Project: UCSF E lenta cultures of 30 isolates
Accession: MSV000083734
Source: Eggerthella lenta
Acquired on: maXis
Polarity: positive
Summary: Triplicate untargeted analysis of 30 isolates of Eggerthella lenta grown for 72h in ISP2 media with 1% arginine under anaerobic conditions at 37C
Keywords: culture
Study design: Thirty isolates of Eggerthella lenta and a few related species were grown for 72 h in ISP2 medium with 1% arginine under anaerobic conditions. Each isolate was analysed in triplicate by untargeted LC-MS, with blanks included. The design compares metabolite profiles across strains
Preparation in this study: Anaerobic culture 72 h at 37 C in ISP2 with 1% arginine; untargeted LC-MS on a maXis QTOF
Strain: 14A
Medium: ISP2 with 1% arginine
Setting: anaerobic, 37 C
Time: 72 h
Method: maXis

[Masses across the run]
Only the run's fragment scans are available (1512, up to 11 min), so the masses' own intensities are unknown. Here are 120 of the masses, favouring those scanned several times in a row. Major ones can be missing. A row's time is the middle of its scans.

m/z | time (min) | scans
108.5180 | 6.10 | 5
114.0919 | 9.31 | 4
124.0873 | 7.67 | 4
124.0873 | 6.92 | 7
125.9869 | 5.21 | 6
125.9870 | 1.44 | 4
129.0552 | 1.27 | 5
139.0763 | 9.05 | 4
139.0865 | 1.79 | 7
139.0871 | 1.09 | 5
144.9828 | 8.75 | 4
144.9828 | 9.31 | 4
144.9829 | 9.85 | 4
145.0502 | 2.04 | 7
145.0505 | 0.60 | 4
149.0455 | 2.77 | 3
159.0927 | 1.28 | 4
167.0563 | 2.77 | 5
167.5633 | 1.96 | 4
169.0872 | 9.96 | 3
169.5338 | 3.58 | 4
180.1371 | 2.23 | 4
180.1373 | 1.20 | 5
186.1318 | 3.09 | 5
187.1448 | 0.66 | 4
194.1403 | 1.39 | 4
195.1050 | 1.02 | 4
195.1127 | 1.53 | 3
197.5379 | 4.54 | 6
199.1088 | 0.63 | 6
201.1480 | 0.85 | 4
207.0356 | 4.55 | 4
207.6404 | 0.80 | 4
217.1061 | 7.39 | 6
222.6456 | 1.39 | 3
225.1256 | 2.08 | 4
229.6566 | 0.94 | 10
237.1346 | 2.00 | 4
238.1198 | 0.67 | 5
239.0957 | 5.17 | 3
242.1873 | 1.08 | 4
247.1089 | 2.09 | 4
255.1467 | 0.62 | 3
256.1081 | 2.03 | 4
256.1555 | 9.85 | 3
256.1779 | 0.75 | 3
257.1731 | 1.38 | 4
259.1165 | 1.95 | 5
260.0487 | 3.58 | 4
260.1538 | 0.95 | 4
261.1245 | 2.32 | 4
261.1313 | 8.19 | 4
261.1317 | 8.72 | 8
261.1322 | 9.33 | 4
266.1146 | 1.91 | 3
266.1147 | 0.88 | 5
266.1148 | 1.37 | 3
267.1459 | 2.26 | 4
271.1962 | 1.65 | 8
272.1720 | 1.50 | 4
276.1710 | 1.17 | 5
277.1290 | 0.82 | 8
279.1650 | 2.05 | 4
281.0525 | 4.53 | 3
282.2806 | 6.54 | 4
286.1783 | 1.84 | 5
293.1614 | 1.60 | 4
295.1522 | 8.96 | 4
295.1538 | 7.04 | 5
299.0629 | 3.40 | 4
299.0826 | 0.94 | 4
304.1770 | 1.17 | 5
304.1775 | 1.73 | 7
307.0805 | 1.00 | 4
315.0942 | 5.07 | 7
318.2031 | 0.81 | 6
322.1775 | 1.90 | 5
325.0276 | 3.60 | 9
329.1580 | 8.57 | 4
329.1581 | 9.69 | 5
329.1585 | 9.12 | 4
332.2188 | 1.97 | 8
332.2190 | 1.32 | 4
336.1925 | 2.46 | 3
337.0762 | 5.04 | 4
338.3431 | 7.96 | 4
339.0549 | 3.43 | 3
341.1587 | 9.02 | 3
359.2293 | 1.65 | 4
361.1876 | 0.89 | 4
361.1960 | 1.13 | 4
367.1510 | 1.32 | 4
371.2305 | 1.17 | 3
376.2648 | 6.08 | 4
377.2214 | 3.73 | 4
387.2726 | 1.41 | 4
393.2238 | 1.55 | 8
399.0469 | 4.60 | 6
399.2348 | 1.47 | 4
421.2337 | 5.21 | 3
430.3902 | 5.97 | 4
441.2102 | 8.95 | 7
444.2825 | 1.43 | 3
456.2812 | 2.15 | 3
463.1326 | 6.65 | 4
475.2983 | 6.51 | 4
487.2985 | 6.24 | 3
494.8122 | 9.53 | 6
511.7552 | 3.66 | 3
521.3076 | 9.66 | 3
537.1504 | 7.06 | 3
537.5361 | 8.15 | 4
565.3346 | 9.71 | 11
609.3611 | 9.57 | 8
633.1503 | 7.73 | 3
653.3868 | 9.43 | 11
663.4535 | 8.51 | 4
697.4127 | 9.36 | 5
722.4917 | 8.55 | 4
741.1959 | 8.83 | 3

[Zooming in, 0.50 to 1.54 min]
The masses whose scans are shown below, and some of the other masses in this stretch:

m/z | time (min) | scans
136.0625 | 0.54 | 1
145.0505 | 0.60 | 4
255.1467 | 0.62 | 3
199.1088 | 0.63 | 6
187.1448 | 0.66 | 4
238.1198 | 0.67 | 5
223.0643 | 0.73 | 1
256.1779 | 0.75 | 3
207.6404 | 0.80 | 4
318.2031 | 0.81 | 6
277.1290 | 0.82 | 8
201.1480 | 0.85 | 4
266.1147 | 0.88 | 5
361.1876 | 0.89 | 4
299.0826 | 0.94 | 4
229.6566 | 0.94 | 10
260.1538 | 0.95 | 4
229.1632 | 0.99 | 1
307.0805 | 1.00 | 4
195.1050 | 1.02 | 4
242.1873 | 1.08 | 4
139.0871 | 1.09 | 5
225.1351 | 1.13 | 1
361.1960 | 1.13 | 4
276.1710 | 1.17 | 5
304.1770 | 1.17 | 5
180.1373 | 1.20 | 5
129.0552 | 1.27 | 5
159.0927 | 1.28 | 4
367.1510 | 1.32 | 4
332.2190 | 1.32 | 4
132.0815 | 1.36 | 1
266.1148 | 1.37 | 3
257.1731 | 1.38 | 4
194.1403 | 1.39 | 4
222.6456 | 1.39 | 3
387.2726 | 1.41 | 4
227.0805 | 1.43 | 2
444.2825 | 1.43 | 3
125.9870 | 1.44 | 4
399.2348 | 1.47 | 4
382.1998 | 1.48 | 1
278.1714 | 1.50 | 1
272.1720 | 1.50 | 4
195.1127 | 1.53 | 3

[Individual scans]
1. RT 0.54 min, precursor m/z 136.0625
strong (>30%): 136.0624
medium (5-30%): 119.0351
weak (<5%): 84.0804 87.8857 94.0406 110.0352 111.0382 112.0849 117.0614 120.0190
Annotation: Composition C5H6N5+; not identified further. A better scan would help confirm this. Confidence 0.98.
Peak assignments: 94.0406: C4H4N3+ (loss of CH2N2) | 119.0351: C5H3N4+ (loss of NH3) | 136.0624: C5H6N5+ (precursor)

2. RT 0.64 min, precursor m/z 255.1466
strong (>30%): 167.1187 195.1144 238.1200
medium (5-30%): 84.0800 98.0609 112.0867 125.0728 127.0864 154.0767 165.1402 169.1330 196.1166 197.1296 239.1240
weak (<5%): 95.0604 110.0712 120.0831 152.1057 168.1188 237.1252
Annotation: Best ion formula, uncertain: C11H19N4O3+. Confidence 0.58.
Peak assignments: 84.0800: C5H10N+ | 95.0604: C5H7N2+ | 98.0609: C5H8NO+ | 110.0712: C5H8N3+ | 112.0867: C5H10N3+ | 127.0864: C6H11N2O+ | 167.1187: C9H15N2O+ (loss of C2H4N2O2) | 169.1330: C9H17N2O+ (loss of C2H2N2O2) | 195.1144: C10H15N2O2+ (loss of CH4N2O) | 197.1296: C10H17N2O2+ (loss of CH2N2O) | 238.1200: C11H16N3O3+ (loss of NH3)

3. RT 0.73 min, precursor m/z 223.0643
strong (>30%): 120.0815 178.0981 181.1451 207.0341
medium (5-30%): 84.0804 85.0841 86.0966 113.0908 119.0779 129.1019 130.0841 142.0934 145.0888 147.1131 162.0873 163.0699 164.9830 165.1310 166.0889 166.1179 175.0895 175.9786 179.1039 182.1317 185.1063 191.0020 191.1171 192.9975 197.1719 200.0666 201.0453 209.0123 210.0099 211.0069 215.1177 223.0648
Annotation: Low-mass fragments fit 120.0815 C8H10N+, 84.0804 C5H10N+. No formula scored well. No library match.

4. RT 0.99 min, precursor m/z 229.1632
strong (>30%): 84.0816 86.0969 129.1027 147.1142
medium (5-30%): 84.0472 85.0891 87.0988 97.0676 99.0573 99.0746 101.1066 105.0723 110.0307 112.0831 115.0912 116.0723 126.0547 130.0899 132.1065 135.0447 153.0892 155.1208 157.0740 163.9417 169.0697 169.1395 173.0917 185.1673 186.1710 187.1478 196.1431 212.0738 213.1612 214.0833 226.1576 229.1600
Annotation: Low-mass fragments fit 101.1066 C5H13N2+, 86.0969 C5H12N+. No formula scored well. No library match.

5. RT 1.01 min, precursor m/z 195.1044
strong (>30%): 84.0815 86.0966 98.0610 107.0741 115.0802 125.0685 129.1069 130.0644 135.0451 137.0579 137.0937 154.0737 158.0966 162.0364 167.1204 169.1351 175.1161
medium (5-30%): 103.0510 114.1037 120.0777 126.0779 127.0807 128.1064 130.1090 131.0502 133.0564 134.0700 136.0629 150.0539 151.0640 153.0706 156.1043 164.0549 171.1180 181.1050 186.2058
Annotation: No formula scored well. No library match.

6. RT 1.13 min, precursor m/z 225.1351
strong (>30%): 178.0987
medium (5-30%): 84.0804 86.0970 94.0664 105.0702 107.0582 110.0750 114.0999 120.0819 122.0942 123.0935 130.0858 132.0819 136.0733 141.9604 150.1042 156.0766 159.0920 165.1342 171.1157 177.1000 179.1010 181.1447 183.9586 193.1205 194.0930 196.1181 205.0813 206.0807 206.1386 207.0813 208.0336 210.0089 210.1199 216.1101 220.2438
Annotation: Best ion formula, uncertain: C10H17N4O2+. Confidence 0.69.
Peak assignments: 84.0804: C5H10N+ | 86.0970: C5H12N+ | 105.0702: C8H9+ | 120.0819: C8H10N+ | 130.0858: C6H12NO2+ (loss of C4H5N3) | 132.0819: C9H10N+ (loss of CH7N3O2) | 156.0766: C6H10N3O2+ (loss of C4H7N) | 178.0987: C9H12N3O+ (loss of CH5NO) | 181.1447: C9H17N4+ (loss of CO2) | 194.0930: C9H12N3O2+ (loss of CH5N)

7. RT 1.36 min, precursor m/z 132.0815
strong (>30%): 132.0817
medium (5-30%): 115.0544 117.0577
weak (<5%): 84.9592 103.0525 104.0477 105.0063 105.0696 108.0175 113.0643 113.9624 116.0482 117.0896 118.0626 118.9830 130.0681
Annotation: Composition C9H10N+; not identified further. A better scan would help confirm this. Confidence 0.98.
Peak assignments: 105.0696: C8H9+ (loss of HCN) | 115.0544: C9H7+ (loss of NH3) | 117.0577: C8H7N+• | 132.0817: C9H10N+ (precursor)

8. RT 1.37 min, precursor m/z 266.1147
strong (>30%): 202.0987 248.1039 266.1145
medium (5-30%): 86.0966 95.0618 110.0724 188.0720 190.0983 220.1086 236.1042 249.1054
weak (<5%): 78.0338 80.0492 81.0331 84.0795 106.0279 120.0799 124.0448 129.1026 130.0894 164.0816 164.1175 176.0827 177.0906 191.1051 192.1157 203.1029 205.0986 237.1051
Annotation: Ion C12H16N3O4+, likely [M+H]+ of C12H15N3O4; structure open. Confidence 0.88.
Peak assignments: 78.0338: C5H4N+ | 80.0492: C5H6N+ | 81.0331: C5H5O+ | 86.0966: C5H12N+ | 106.0279: C6H4NO+ | 129.1026: C6H13N2O+ | 164.0816: C8H10N3O+ | 164.1175: C9H14N3+ | 176.0827: C9H10N3O+ (loss of C3H6O3) | 177.0906: C11H13O2+ (loss of CH3N3O2) | 188.0720: C11H10NO2+ (loss of CH6N2O2) | 190.0983: C10H12N3O+ (loss of C2H4O3) | 202.0987: C11H12N3O+ (loss of CH2O2 + H2O) | 205.0986: C11H13N2O2+ (loss of CH3NO2) | 220.1086: C11H14N3O2+ (loss of CH2O2) | 236.1042: C11H14N3O3+ (loss of CH2O) | 248.1039: C12H14N3O3+ (loss of H2O) | 266.1145: C12H16N3O4+ (precursor)

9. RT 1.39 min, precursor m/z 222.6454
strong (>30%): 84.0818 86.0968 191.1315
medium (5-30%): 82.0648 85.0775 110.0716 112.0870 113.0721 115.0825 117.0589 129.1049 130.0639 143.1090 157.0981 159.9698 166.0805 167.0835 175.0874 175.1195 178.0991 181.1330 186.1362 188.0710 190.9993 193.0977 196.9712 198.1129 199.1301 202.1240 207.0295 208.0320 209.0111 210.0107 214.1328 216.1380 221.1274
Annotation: No formula scored well. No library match.

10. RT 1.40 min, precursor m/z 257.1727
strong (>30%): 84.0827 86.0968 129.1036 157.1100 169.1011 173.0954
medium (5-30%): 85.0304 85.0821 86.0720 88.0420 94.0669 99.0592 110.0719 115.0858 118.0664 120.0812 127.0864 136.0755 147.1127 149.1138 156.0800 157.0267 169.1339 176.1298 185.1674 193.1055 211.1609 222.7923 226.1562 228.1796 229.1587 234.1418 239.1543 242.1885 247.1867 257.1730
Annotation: Low-mass fragments fit 120.0812 C8H10N+, 86.0968 C5H12N+. No formula scored well. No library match.

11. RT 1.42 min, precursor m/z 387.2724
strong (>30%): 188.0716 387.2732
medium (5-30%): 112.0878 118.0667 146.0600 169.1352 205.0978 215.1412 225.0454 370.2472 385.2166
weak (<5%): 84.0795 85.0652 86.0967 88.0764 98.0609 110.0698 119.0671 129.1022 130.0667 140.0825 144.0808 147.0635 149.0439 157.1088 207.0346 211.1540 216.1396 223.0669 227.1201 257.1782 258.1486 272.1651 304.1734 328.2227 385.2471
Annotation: Ion C17H35N6O4+, likely [M+H]+ of C17H34N6O4; structure open. Confidence 0.89.
Peak assignments: 85.0652: C5H9O+ | 86.0967: C5H12N+ | 88.0764: C4H10NO+ | 98.0609: C5H8NO+ | 112.0878: C5H10N3+ | 129.1022: C6H13N2O+ | 140.0825: C6H10N3O+ | 144.0808: C10H10N+ | 146.0600: C9H8NO+ | 157.1088: C6H13N4O+ | 188.0716: C11H10NO2+ | 205.0978: C11H13N2O2+ | 216.1396: C14H18NO+ | 257.1782: C15H21N4+ | 328.2227: C16H30N3O4+ (loss of CH5N3) | 370.2472: C17H32N5O4+ (loss of NH3) | 387.2732: C17H35N6O4+ (precursor)

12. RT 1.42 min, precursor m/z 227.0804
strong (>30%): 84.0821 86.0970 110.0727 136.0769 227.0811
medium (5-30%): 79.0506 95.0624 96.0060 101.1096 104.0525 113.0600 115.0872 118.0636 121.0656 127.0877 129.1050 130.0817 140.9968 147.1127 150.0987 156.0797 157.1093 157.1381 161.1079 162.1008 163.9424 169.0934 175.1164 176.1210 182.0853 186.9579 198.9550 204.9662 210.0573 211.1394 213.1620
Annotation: Best ion formula, uncertain: C11H12N2NaO2+. Another ion of the same compound would help confirm this.

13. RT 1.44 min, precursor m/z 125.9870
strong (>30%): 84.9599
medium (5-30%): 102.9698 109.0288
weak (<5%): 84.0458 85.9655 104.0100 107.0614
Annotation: Likely calcium adduct ion: CaC3H4NO2+. Confidence 0.65.

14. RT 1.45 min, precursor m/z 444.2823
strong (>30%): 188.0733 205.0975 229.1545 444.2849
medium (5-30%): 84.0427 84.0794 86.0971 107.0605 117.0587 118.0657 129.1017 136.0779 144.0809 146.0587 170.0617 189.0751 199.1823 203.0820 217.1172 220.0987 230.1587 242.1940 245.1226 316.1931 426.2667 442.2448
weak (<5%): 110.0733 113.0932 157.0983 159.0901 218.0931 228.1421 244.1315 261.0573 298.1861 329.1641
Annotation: Ion C20H38N5O6+, likely [M+H]+ of C20H37N5O6; structure open. Confidence 0.94.
Peak assignments: 86.0971: C5H12N+ | 107.0605: C6H7N2+ | 118.0657: C8H8N+ | 129.1017: C6H13N2O+ | 144.0809: C10H10N+ | 146.0587: C7H6N4+• | 157.0983: C7H13N2O2+ | 203.0820: C11H11N2O2+ | 205.0975: C11H13N2O2+ | 218.0931: C11H12N3O2+ | 220.0987: C15H12N2+• | 229.1545: C11H21N2O3+ | 444.2849: C20H38N5O6+ (precursor)

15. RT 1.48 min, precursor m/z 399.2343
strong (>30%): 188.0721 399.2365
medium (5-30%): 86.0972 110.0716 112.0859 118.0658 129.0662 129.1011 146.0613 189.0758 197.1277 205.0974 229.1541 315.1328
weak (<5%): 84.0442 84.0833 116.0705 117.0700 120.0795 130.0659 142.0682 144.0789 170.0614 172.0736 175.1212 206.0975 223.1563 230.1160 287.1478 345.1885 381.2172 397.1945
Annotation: [M+H]+ of C17H30N6O5; a weak lead is Pyroglutamylisoleucylarginine, CCC(C)C(NC(=O)C1CCC(=O)N1)C(=O)NC(CCCN=C(N)N)C(=O)O or something close to it. Confidence 0.64.
Peak assignments: 84.0442: C4H6NO+ | 86.0972: C5H12N+ | 110.0716: C5H8N3+ | 116.0705: C5H10NO2+ | 117.0700: C9H9+ | 118.0658: C8H8N+ | 129.0662: C5H9N2O2+ | 130.0659: C9H8N+ | 146.0613: C9H8NO+ | 170.0614: C11H8NO+ | 188.0721: C11H10NO2+ | 205.0974: C11H13N2O2+ | 223.1563: C11H19N4O+ | 229.1541: C11H21N2O3+ | 287.1478: C10H19N6O4+ | 345.1885: C13H25N6O5+ (loss of C4H6) | 399.2365: C17H31N6O5+ (precursor)

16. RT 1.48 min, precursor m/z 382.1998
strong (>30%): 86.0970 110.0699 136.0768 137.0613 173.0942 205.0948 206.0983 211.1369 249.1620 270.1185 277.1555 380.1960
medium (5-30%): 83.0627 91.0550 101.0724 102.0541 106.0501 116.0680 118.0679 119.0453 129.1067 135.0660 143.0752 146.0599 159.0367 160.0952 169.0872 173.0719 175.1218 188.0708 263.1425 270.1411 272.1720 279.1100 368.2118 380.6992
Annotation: Best ion formula, uncertain: C18H28N3O6+. A better scan would help confirm this.

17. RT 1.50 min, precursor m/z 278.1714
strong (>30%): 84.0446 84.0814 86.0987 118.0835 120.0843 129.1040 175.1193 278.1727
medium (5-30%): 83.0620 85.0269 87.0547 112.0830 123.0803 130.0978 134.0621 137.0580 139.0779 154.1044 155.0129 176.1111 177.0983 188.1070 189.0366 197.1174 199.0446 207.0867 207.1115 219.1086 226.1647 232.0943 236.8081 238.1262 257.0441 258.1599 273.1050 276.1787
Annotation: Best ion formula, uncertain: C11H24N3O5+. Another ion of the same compound would help confirm this. Much of the strong signal is not assigned to this ion.

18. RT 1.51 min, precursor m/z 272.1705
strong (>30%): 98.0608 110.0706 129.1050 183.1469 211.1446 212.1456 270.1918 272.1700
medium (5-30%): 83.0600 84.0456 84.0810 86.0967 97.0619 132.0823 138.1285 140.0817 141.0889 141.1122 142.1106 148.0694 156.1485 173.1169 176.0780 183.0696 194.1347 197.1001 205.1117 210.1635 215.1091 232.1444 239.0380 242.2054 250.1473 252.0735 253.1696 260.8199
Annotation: Low-mass fragments fit 140.0817 C6H10N3O+, 138.1285 C9H16N+, 98.0608 C5H8NO+, 84.0456 C4H6NO+, 83.0600 C4H7N2+. No formula scored well. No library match.

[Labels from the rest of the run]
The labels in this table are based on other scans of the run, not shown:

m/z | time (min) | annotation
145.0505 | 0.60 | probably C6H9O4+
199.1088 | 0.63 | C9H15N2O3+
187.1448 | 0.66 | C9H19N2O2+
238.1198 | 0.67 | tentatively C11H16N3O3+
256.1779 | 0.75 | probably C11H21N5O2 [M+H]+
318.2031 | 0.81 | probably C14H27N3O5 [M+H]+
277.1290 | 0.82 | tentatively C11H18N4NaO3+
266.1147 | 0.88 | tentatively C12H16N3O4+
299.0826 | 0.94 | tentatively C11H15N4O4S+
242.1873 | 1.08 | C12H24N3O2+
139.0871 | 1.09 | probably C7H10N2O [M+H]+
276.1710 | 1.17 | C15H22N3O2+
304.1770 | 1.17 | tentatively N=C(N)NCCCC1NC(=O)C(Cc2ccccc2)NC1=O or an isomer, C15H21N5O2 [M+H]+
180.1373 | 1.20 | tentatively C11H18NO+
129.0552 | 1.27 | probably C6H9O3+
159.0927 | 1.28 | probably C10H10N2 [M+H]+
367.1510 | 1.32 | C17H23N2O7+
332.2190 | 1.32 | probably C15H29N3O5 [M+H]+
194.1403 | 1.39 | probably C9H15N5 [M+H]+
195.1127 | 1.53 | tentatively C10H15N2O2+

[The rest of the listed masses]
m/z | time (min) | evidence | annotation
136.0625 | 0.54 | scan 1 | probably C5H6N5+
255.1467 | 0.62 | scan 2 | tentatively C11H19N4O3+
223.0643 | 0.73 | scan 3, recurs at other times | unassigned (perhaps background, or a peak's tail)
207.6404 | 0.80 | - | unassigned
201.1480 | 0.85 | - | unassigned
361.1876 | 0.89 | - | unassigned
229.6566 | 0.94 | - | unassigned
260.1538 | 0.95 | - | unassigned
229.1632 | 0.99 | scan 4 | unassigned
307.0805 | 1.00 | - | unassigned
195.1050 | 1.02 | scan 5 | unassigned
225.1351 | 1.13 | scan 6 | tentatively C10H17N4O2+
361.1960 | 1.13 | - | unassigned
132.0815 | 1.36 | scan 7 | probably C9H10N+
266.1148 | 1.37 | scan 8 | probably C12H15N3O4 [M+H]+
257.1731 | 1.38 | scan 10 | unassigned
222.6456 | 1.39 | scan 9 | unassigned
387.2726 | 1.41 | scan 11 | probably C17H34N6O4 [M+H]+
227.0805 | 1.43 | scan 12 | tentatively C11H12N2NaO2+
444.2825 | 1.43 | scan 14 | probably C20H37N5O6 [M+H]+
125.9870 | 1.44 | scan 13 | probably a calcium adduct ion
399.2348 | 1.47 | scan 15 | tentatively Pyroglutamylisoleucylarginine or an isomer, C17H30N6O5 [M+H]+
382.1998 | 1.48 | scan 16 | tentatively C18H28N3O6+
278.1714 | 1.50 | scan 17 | tentatively C11H24N3O5+ (the spectrum may be mixed)
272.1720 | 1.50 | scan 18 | unassigned